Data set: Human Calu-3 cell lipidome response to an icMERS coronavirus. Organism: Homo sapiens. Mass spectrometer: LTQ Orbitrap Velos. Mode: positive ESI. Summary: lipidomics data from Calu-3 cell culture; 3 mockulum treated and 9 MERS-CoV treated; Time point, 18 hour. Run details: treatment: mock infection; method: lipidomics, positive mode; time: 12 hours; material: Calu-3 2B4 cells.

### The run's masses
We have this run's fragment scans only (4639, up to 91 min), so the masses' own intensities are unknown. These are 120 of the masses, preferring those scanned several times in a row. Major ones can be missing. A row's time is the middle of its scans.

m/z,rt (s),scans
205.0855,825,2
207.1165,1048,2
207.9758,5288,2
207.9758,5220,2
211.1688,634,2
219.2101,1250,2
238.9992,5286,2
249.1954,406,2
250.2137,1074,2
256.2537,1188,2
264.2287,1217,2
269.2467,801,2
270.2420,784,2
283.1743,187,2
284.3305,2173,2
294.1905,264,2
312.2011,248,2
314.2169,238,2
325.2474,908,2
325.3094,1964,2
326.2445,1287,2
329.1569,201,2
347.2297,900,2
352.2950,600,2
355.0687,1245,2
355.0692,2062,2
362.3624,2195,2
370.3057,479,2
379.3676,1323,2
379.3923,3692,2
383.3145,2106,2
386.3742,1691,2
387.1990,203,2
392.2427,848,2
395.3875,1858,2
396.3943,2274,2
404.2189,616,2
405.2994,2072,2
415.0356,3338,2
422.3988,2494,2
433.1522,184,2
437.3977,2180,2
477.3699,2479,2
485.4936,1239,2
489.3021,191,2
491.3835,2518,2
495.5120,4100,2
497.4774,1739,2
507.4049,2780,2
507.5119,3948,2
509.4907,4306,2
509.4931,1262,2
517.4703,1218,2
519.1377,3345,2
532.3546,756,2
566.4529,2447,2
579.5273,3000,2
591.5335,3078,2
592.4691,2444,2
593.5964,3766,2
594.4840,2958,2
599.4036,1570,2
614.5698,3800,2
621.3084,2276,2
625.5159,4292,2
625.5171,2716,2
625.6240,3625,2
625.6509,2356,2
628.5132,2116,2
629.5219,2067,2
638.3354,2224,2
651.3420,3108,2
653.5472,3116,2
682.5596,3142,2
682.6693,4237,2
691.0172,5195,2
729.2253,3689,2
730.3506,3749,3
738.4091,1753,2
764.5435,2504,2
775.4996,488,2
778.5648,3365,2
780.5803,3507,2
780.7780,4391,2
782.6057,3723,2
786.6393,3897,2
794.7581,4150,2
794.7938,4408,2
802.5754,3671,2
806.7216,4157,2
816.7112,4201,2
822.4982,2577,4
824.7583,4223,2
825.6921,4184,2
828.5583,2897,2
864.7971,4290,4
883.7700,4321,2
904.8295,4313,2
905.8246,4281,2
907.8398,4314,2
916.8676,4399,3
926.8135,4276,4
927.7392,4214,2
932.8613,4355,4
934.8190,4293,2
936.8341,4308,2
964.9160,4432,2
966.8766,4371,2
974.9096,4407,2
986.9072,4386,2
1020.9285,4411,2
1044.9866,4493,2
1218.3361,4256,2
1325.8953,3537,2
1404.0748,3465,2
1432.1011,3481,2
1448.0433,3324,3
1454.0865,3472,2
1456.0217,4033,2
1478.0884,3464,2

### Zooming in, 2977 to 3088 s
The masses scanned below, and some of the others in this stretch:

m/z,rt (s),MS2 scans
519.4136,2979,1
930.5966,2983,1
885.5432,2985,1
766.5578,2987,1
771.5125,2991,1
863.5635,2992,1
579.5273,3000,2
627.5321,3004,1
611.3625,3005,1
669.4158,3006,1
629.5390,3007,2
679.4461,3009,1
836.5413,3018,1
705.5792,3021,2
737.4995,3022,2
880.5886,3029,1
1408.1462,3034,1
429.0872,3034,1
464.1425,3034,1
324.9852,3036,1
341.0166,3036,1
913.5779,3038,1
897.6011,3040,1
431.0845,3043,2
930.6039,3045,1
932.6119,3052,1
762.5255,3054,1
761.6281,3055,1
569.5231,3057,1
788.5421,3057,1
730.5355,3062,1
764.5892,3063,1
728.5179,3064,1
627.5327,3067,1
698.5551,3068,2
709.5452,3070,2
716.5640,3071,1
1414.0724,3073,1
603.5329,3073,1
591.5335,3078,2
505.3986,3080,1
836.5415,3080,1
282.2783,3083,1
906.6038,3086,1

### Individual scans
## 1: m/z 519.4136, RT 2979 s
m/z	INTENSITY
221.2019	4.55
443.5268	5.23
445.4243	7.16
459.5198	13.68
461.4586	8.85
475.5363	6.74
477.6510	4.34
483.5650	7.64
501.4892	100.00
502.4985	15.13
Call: Best ion formula, uncertain: C31H55N2O4+. This scan alone may not settle the call.

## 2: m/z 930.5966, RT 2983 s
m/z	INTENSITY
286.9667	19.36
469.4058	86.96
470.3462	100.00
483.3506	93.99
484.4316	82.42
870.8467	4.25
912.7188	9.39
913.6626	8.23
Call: Best ion formula, uncertain: C49H87NO13P+. The selected precursor is its M+2 isotope peak.

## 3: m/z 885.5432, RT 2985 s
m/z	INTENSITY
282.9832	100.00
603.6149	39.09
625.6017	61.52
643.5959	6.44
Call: The ion is C45H83NaO13P+. This scan alone may not settle the call.

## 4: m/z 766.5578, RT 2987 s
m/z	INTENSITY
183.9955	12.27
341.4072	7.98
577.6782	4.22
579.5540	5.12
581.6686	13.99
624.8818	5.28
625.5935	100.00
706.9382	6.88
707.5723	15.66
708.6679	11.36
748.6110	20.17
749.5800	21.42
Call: Best ion formula, uncertain: C40H81NO10P+. Likely class: Glycerophospholipids.

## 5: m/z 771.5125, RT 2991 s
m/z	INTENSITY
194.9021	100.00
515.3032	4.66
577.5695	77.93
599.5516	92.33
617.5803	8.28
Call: Best ion formula, uncertain: C42H76O10P+. This scan alone may not settle the call. Some main peaks are unassigned, so the spectrum may be mixed.

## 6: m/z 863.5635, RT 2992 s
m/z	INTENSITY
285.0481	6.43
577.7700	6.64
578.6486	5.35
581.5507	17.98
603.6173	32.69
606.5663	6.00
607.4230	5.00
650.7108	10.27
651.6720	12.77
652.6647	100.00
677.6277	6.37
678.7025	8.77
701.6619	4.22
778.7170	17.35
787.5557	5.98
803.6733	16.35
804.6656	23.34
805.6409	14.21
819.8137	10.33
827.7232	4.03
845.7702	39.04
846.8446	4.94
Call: Best ion formula, uncertain: C45H84O13P+. This ion alone may not settle the call. Some main peaks are unassigned, so the spectrum may be mixed.

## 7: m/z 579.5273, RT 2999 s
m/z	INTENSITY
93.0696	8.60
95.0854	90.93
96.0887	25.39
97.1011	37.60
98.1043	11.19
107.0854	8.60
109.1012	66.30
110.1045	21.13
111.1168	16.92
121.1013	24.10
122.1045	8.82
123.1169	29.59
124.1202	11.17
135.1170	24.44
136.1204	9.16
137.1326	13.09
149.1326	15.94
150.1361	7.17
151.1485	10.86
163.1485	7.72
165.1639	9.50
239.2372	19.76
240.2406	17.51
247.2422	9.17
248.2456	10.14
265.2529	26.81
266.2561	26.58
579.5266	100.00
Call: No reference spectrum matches. No confident formula. By mass alone: 165.1639 C12H21+, 163.1485 C12H19+, 151.1485 C11H19+, 149.1326 C11H17+, 137.1326 C10H17+, 135.1170 C10H15+, 123.1169 C9H15+, 121.1013 C9H13+, 111.1168 C8H15+, 109.1012 C8H13+, 107.0854 C8H11+, 97.1011 C7H13+, 95.0854 C7H11+, 93.0696 C7H9+.

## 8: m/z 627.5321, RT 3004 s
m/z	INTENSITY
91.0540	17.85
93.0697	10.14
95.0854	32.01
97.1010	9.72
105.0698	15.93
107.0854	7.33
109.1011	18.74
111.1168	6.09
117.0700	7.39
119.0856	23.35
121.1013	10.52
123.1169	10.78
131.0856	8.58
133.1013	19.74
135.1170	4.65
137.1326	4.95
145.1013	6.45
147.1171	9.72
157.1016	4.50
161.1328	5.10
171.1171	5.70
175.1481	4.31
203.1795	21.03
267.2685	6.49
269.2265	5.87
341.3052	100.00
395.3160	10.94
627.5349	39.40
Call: Best ion formula, uncertain: C41H71O4+.
Peak assignments:
627.5349 = precursor
395.3160 = C24H43O4+
341.3052 = C21H41O3+
269.2265 = C20H29+
267.2685 = C18H35O+
203.1795 = C15H23+
175.1481 = C13H19+
171.1171 = C13H15+
161.1328 = C12H17+
157.1016 = C12H13+
147.1171 = C11H15+
145.1013 = C11H13+
137.1326 = C10H17+
135.1170 = C10H15+
133.1013 = C10H13+
131.0856 = C10H11+
123.1169 = C9H15+
121.1013 = C9H13+
119.0856 = C9H11+
117.0700 = C9H9+
111.1168 = C8H15+
109.1011 = C8H13+
107.0854 = C8H11+
105.0698 = C8H9+
97.1010 = C7H13+
95.0854 = C7H11+
93.0697 = C7H9+
91.0540 = C7H7+

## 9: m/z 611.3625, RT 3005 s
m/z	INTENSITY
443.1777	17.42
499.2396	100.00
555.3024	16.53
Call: Best ion formula, uncertain: C40H52O3P+. Likely class: Benzene and substituted derivatives.
Peak assignments:
555.3024 = C36H44O3P+ (loss of C4H8)
499.2396 = C32H36O3P+ (loss of C8H16)
443.1777 = C28H28O3P+ (loss of C12H24)
Ranked candidates for C40H51O3P [M+H]+:
CC(C)(C)c1ccc(OP(Oc2ccc(-c3ccccc3)cc2)Oc2ccc(C(C)(C)C)cc2C(C)(C)C)c(C(C)(C)C)c1 (in silico), p=0.10
other, p=0.90

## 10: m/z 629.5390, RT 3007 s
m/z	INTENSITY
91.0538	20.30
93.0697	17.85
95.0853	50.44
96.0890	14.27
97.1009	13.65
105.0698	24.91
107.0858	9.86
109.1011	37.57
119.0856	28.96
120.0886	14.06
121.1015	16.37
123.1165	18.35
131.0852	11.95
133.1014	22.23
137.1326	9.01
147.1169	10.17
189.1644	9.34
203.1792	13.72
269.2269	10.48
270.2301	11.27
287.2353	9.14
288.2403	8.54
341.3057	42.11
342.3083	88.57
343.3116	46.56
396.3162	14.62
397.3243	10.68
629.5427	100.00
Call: Best ion formula, uncertain: C41H71O4+. Likely class: Glycerolipids. The selected precursor is its M+2 isotope peak.

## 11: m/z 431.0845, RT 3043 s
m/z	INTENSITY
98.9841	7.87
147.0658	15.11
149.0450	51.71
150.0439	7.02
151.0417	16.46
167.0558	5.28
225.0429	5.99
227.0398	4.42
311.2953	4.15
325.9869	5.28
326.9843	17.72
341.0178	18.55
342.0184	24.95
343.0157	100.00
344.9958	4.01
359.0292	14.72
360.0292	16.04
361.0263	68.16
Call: Likely metal adduct ion.

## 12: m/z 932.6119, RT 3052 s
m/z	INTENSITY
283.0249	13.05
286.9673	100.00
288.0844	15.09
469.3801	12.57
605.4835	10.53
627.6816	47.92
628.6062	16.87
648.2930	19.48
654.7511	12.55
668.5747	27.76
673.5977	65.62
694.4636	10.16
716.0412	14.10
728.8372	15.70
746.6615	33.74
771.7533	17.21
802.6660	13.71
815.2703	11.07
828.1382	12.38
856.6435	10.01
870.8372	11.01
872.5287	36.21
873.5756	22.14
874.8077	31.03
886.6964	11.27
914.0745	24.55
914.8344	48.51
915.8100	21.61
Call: Best ion formula, uncertain: C49H89NO13P+. The selected precursor is its M+2 isotope peak.

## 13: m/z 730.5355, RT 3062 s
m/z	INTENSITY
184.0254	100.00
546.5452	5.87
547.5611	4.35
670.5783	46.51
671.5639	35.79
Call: Best ion formula, uncertain: C40H77NO8P+. This scan alone may not settle the call.

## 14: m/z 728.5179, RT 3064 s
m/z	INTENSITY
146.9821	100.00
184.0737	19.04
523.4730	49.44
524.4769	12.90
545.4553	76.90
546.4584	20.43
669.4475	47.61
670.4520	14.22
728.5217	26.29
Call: C38H76NNaO8P+; most likely C38H76NO8P as [M+Na]+. No structure assigned. Likely class: Glycerophospholipids.
Peak assignments:
728.5217 = precursor
669.4475 = C35H67NaO8P+ (loss of C3H9N)
523.4730 = C33H63O4+
146.9821 = C2H5NaO4P+

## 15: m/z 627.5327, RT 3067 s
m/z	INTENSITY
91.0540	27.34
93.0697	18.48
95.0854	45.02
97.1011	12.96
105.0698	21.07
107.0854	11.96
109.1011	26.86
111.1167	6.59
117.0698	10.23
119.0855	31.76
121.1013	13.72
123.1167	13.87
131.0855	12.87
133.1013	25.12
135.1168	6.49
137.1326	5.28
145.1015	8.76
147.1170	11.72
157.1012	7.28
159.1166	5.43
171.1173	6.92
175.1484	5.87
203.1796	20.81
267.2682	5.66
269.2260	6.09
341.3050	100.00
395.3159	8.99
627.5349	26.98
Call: Best ion formula, uncertain: C41H71O4+.
Peak assignments:
627.5349 = precursor
395.3159 = C24H43O4+
341.3050 = C21H41O3+
269.2260 = C20H29+
267.2682 = C18H35O+
203.1796 = C15H23+
175.1484 = C13H19+
171.1173 = C13H15+
159.1166 = C12H15+
157.1012 = C12H13+
147.1170 = C11H15+
145.1015 = C11H13+
137.1326 = C10H17+
135.1168 = C10H15+
133.1013 = C10H13+
131.0855 = C10H11+
123.1167 = C9H15+
121.1013 = C9H13+
119.0855 = C9H11+
117.0698 = C9H9+
111.1167 = C8H15+
109.1011 = C8H13+
107.0854 = C8H11+
105.0698 = C8H9+
97.1011 = C7H13+
95.0854 = C7H11+
93.0697 = C7H9+
91.0540 = C7H7+

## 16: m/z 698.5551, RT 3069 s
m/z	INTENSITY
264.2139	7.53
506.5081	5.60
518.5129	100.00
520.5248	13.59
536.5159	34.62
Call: The ion is C40H76NO8+. This scan alone may not settle the call.

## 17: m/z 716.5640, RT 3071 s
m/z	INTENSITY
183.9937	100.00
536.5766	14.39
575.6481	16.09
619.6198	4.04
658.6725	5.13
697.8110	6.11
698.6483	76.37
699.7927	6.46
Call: Best ion formula, uncertain: C40H78NO9+. This scan alone may not settle the call. Some main peaks are unassigned, so the spectrum may be mixed.

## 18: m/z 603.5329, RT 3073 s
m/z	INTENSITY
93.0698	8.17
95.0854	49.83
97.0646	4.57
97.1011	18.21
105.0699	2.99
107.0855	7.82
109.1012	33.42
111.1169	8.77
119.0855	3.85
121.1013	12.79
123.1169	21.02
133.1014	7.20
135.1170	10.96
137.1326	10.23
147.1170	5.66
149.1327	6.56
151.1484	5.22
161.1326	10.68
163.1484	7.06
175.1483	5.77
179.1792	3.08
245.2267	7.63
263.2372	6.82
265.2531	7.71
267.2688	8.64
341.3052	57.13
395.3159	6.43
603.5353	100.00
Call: C39H71O4+; most likely C39H72O5 as [M+H-H2O]+. No structure assigned. Likely class: Glycerolipids.
Peak assignments:
603.5353 = precursor
395.3159 = C24H43O4+
341.3052 = C21H41O3+
267.2688 = C18H35O+
265.2531 = C18H33O+
263.2372 = C18H31O+
245.2267 = C18H29+
179.1792 = C13H23+
175.1483 = C13H19+
163.1484 = C12H19+
161.1326 = C12H17+
151.1484 = C11H19+
149.1327 = C11H17+
147.1170 = C11H15+
137.1326 = C10H17+
135.1170 = C10H15+
133.1014 = C10H13+
123.1169 = C9H15+
121.1013 = C9H13+
119.0855 = C9H11+
111.1169 = C8H15+
109.1012 = C8H13+
107.0855 = C8H11+
105.0699 = C8H9+
97.1011 = C7H13+
97.0646 = C6H9O+
95.0854 = C7H11+
93.0698 = C7H9+

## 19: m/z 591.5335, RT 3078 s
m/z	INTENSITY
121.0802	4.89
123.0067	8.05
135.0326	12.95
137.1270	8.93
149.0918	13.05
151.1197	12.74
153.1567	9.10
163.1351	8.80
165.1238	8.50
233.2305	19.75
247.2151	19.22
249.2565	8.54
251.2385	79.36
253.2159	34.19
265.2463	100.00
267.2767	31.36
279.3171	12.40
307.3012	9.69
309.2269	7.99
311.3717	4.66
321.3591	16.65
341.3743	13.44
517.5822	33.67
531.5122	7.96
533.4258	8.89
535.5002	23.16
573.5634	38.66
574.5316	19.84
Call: Best ion formula, uncertain: C38H71O4+.

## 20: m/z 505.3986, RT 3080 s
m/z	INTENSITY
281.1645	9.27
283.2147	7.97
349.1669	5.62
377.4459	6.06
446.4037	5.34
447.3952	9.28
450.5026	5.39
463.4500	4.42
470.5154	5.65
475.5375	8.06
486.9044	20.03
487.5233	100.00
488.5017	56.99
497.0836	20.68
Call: The ion is C30H53N2O4+. This scan alone may not settle the call.

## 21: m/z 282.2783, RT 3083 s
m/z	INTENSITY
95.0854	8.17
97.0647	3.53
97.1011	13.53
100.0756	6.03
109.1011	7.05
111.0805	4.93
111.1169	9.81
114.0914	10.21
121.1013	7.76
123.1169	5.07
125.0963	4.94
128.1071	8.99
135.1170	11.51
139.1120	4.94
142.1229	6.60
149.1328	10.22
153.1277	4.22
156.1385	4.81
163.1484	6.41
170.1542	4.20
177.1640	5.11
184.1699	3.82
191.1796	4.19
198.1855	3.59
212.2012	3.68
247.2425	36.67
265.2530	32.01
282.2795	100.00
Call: A weak lead: FA 18:1 amide, C18H35NO, [M+H]+.
Peak assignments:
282.2795 = precursor
265.2530 = C18H33O+ (loss of NH3)
247.2425 = C18H31+ (loss of H2O + NH3)
212.2012 = C13H26NO+ (loss of C5H10)
198.1855 = C12H24NO+ (loss of C6H12)
184.1699 = C11H22NO+ (loss of C7H14)
170.1542 = C10H20NO+ (loss of C8H16)
156.1385 = C9H18NO+ (loss of C9H18)
153.1277 = C10H17O+ (loss of C8H19N)
149.1328 = C11H17+
142.1229 = C8H16NO+ (loss of C10H20)
139.1120 = C9H15O+ (loss of C9H21N)
135.1170 = C10H15+
128.1071 = C7H14NO+ (loss of C11H22)
125.0963 = C8H13O+ (loss of C10H23N)
123.1169 = C9H15+ (loss of C9H21NO)
121.1013 = C9H13+
114.0914 = C6H12NO+ (loss of C12H24)
111.1169 = C8H15+ (loss of C10H21NO)
111.0805 = C7H11O+ (loss of C11H25N)
109.1011 = C8H13+ (loss of C10H23NO)
100.0756 = C5H10NO+ (loss of C13H26)
97.1011 = C7H13+ (loss of C11H23NO)
97.0647 = C6H9O+ (loss of C12H27N)
95.0854 = C7H11+ (loss of C11H25NO)

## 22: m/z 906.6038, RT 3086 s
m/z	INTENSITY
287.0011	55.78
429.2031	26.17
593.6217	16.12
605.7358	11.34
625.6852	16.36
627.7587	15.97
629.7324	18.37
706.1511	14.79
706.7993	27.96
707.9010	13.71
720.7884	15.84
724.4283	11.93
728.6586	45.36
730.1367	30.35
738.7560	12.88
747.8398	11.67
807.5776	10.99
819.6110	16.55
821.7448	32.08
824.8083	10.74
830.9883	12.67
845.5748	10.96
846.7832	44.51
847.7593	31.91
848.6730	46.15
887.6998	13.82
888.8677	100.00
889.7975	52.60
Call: Best ion formula, uncertain: C47H89NO13P+. This scan alone may not settle the call. Some main peaks are unassigned, so the spectrum may be mixed.

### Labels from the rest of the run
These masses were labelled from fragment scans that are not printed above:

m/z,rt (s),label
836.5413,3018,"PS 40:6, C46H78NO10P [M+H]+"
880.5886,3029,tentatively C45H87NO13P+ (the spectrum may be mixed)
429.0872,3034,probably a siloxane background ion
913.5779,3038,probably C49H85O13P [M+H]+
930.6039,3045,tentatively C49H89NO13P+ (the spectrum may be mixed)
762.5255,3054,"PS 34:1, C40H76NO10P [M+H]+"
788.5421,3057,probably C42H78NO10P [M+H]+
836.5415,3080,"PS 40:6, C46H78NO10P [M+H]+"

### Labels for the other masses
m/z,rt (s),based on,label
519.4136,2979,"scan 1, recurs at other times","tentatively C31H55N2O4+ (perhaps background, or a peak's tail)"
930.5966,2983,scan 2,perhaps an isotope peak of C49H87NO13P+
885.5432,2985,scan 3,probably C45H83NaO13P+
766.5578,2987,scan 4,tentatively C40H81NO10P+
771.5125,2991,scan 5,tentatively C42H76O10P+ (the spectrum may be mixed)
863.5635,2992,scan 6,tentatively C45H84O13P+ (the spectrum may be mixed)
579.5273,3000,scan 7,not assigned
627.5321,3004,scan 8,tentatively C41H71O4+
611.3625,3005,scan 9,tentatively C40H52O3P+
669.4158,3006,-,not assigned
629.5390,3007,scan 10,perhaps an isotope peak of C41H71O4+
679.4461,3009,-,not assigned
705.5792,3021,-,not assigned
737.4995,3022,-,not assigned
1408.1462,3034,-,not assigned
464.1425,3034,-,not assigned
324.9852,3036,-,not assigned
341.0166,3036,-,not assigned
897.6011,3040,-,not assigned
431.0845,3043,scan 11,probably a metal adduct ion
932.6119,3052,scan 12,perhaps an isotope peak of C49H89NO13P+
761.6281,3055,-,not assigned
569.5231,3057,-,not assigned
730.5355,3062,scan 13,tentatively C40H77NO8P+
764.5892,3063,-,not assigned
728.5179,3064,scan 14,probably C38H76NO8P [M+Na]+
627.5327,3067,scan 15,tentatively C41H71O4+
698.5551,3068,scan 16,probably C40H76NO8+
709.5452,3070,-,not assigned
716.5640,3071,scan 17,tentatively C40H78NO9+ (the spectrum may be mixed)
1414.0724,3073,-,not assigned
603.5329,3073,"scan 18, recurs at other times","probably C39H72O5 [M+H-H2O]+ (perhaps background, or a peak's tail)"
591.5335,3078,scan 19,tentatively C38H71O4+
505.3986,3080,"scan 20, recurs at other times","probably C30H53N2O4+ (perhaps background, or a peak's tail)"
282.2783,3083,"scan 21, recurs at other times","tentatively FA 18:1 amide, C18H35NO [M+H]+, usually a lab contaminant (perhaps background, or a peak's tail)"
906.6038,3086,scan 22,tentatively C47H89NO13P+ (the spectrum may be mixed)